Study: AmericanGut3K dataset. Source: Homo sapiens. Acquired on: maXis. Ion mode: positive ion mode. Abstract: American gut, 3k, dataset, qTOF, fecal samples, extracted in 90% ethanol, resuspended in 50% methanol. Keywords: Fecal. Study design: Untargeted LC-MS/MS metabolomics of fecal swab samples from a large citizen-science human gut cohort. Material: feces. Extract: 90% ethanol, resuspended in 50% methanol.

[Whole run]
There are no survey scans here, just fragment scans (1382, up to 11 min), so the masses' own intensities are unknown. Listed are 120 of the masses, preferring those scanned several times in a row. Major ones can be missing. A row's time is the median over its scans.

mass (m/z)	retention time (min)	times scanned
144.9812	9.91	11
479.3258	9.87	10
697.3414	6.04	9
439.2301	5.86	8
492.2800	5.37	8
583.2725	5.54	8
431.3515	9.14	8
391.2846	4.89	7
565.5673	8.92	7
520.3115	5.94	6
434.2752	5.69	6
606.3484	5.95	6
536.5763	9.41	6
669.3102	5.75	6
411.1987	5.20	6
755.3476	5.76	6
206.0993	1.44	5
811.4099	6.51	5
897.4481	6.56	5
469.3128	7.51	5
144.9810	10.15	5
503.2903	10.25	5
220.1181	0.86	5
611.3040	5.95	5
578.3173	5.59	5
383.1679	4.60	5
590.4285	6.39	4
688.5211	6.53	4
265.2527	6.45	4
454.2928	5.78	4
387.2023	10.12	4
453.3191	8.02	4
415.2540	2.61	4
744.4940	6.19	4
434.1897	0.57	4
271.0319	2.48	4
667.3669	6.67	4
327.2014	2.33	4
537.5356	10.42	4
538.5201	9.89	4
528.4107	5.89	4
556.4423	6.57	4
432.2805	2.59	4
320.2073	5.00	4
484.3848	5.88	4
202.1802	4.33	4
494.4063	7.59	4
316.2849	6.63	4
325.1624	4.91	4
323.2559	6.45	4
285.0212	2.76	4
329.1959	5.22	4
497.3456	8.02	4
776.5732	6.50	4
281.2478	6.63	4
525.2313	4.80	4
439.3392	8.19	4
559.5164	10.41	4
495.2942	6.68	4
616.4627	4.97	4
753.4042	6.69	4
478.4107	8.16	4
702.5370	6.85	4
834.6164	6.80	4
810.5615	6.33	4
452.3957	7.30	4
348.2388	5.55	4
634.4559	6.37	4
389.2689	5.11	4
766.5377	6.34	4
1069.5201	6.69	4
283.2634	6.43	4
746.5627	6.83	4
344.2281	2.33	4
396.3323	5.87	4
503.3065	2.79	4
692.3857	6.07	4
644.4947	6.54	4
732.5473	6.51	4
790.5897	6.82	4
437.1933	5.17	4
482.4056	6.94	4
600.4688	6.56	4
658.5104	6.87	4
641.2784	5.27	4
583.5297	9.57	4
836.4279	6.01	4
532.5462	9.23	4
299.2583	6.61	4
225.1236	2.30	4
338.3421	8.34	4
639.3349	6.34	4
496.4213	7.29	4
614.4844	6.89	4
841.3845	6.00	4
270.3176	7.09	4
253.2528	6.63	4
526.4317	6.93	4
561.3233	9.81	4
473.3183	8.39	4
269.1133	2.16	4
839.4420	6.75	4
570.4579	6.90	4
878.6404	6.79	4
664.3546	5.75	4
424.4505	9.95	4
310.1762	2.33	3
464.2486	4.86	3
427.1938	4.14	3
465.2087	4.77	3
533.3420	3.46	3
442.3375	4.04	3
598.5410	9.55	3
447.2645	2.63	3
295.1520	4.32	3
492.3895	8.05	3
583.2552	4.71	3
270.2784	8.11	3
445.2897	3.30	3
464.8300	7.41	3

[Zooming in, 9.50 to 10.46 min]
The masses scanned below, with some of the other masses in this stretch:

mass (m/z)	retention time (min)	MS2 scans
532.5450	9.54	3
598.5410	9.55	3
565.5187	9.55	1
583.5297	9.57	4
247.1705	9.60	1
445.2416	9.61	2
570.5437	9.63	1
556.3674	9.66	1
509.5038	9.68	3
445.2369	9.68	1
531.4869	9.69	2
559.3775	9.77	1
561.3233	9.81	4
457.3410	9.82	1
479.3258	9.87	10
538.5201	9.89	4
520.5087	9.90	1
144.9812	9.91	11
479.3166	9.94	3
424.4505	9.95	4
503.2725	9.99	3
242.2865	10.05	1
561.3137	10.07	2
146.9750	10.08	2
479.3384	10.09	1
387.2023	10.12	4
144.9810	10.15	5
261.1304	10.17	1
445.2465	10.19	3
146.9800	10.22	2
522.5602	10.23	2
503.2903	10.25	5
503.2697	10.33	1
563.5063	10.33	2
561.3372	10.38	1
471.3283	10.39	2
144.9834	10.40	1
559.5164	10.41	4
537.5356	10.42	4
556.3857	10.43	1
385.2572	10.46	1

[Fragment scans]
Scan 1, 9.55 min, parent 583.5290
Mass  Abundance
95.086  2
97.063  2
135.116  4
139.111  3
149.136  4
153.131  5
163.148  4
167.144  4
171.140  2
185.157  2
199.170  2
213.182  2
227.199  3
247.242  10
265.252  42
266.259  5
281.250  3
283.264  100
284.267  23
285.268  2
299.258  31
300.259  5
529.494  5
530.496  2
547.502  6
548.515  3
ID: Ion formula C36H71O5+; adduct and structure open.
Peak formulas, by exact mass: 529.494 C36H65O2+ (3 H2O lost); 299.258 C18H35O3+; 283.264 C18H35O2+; 265.252 C18H33O+; 247.242 C18H31+; 163.148 C12H19+

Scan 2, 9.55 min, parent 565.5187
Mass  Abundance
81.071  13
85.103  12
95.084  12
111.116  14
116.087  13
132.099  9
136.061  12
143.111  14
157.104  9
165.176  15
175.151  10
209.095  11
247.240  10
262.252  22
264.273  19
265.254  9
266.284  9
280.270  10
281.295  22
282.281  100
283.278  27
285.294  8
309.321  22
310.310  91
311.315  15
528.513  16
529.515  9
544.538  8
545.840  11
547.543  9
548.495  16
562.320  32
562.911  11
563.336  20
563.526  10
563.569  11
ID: Ion formula C36H69O4+; adduct and structure open. A better scan would help confirm this. Much of the strong signal is not assigned to this ion.

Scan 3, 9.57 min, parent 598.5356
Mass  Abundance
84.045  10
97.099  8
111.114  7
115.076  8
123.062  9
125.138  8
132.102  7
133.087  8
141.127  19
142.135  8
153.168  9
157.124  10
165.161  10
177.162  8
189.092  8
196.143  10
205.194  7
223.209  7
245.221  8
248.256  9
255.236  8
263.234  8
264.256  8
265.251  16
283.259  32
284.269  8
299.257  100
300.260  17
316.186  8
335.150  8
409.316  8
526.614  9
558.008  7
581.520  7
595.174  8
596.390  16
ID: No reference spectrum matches. No formula scored well. By mass alone: 141.127 C9H17O+, 132.102 C6H14NO2+, 115.076 C6H11O2+, 84.045 C4H6NO+.

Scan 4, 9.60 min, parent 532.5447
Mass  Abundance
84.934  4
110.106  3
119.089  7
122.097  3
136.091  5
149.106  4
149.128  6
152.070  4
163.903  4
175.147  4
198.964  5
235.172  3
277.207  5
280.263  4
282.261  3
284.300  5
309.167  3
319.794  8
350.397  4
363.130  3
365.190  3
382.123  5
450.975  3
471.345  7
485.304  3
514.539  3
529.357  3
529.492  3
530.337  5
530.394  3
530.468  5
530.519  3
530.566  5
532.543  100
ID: Best ion formula, uncertain: C36H70NO+. A better scan would help confirm this.

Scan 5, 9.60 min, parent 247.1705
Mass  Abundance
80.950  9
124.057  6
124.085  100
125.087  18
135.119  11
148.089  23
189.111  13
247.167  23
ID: Best ion formula, uncertain: C16H23O2+. A better scan would help confirm this. Much of the strong signal is not assigned to this ion.

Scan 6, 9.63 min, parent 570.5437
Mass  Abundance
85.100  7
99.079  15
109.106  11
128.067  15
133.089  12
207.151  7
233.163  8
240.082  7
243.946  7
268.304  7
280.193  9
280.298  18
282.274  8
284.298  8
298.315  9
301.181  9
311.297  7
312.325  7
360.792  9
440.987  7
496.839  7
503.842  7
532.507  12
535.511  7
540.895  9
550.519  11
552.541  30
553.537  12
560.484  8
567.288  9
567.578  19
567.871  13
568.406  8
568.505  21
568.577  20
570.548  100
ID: Ion formula C35H72NO4+; adduct and structure open. A better scan would help confirm this.

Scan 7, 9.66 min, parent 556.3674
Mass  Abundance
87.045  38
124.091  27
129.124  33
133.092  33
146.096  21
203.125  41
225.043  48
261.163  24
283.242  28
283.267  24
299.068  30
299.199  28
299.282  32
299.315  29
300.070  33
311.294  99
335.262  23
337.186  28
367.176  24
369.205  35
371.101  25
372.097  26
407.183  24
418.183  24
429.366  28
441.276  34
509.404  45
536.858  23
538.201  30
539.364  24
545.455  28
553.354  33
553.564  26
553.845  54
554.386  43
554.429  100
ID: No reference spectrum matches. No formula scored well. By mass alone: 146.096 C10H12N+, 87.045 C4H7O2+.

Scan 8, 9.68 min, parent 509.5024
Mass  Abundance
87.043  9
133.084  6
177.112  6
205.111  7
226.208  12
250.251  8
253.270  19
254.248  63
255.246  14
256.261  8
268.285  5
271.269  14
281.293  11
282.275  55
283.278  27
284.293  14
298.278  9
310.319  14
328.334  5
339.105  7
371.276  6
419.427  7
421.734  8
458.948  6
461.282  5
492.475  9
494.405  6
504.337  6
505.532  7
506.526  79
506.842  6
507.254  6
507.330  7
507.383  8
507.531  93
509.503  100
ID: Best ion formula, uncertain: C32H65N2O2+. A better scan would help confirm this. Much of the strong signal is not assigned to this ion.

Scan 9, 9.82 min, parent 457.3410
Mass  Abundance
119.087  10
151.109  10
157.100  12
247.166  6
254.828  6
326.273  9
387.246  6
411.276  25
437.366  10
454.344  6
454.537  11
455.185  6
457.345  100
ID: Best ion formula, uncertain: C28H45N2O3+. A better scan would help confirm this.

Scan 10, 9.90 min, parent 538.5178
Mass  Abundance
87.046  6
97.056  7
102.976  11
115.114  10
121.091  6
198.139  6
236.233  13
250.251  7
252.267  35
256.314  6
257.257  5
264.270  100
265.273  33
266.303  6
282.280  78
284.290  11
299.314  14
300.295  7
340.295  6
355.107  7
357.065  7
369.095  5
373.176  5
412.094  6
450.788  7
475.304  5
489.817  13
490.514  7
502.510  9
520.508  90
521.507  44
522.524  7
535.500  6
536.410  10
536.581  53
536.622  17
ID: Level 3: Cer 18:1;O2/16:0 | C34H67NO3 | [M+H]+. Double-bond positions are not determined.
Peak formulas, by exact mass: 520.508 C34H66NO2+ (H2O lost); 282.280 C18H36NO+; 264.270 C18H34N+; 252.267 C17H34N+; 250.251 C17H32N+

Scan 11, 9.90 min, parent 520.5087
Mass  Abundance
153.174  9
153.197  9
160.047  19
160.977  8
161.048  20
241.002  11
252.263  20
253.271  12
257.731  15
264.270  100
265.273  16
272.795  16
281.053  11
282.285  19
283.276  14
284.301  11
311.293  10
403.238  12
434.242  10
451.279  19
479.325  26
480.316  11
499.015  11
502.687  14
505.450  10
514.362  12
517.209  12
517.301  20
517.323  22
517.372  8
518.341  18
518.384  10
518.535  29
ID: Best ion formula, uncertain: C34H66NO2+. Much of the strong signal is not assigned to this ion.

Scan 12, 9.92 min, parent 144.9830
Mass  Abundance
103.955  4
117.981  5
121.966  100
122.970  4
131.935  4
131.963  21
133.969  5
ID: Reads as inorganic or metal-containing ion.

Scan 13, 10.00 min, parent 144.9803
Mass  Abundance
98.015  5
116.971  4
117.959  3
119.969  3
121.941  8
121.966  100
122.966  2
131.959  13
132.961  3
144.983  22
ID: Reads as inorganic or metal-containing ion.

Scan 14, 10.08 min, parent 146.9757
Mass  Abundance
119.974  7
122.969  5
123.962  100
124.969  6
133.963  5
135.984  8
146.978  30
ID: Reads as inorganic or metal-containing ion. A better scan would help confirm this.

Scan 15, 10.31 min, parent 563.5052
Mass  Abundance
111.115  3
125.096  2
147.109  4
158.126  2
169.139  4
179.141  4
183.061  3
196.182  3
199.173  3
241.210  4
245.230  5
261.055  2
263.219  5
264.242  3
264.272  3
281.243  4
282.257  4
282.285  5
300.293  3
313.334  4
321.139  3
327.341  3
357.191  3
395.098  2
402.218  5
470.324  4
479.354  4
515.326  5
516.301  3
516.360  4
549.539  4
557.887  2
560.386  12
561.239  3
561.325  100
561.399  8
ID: Best ion formula, uncertain: C36H67O4+. A better scan would help confirm this. Much of the strong signal is not assigned to this ion.

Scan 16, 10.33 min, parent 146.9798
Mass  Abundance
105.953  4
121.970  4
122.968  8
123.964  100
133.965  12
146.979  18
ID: Reads as inorganic or metal-containing ion.

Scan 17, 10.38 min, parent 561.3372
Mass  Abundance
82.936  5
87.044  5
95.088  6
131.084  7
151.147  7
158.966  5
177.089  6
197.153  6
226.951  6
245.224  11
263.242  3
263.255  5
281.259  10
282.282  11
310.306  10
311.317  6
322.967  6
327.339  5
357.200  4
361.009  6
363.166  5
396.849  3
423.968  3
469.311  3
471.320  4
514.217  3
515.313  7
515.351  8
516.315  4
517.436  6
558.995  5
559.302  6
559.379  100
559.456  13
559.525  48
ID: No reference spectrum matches. No formula scored well. By mass alone: 151.147 C11H19+, 87.044 C4H7O2+.

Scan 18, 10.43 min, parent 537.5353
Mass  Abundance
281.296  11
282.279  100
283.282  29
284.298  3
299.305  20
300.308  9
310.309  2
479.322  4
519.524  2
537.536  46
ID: Ion C34H69N2O2+, likely [M+H]+ of C34H68N2O2; structure open. A better scan would help confirm this.
Peak formulas, by exact mass: 537.536 C34H69N2O2+ precursor; 299.305 C18H39N2O+; 282.279 C18H36NO+; 281.296 C18H37N2+
Possible structures for C34H68N2O2 [M+H]+ (probability): N-[2-(hexadecanoylamino)ethyl]hexadecanamide, CCCCCCCCCCCCCCCC(=O)NCCNC(=O)CCCCCCCCCCCCCCC, p=0.45; none of these, p=0.55

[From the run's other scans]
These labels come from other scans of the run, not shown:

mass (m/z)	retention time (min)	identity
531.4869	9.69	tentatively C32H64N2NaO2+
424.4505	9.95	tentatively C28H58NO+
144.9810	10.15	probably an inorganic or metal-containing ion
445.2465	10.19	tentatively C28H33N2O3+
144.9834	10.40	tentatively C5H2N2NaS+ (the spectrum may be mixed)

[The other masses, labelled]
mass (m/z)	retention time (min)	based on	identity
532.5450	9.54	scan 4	tentatively C36H70NO+
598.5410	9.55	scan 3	not assigned
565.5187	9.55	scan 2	probably C36H69O4+ (the spectrum may be mixed)
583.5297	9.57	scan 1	C36H71O5+
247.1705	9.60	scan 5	tentatively C16H23O2+ (the spectrum may be mixed)
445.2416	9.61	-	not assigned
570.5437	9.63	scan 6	probably C35H72NO4+
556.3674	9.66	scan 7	not assigned
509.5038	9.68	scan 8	tentatively C32H65N2O2+ (the spectrum may be mixed)
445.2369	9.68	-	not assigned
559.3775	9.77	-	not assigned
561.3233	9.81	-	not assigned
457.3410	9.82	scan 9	tentatively C28H45N2O3+
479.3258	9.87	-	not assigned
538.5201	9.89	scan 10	Cer 18:1;O2/16:0, C34H67NO3 [M+H]+
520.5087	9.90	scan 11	tentatively C34H66NO2+ (the spectrum may be mixed)
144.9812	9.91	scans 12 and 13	probably an inorganic or metal-containing ion
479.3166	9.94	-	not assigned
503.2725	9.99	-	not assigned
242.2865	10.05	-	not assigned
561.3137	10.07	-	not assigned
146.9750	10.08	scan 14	probably an inorganic or metal-containing ion
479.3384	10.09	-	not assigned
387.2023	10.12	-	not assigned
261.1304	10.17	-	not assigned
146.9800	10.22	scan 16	probably an inorganic or metal-containing ion
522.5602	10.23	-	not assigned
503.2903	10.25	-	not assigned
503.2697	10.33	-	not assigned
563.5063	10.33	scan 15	tentatively C36H67O4+ (the spectrum may be mixed)
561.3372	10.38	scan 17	not assigned
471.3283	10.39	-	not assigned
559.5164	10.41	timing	probably [M+Na]+ of the molecule that gives 537.5356 (C34H68N2O2)
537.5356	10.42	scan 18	probably C34H68N2O2 [M+H]+
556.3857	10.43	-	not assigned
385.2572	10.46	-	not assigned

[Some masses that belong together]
- At 10.42 min, 2 masses probably come from one molecule, C34H68N2O2: 537.5356 [M+H]+ and 559.5164 [M+Na]+.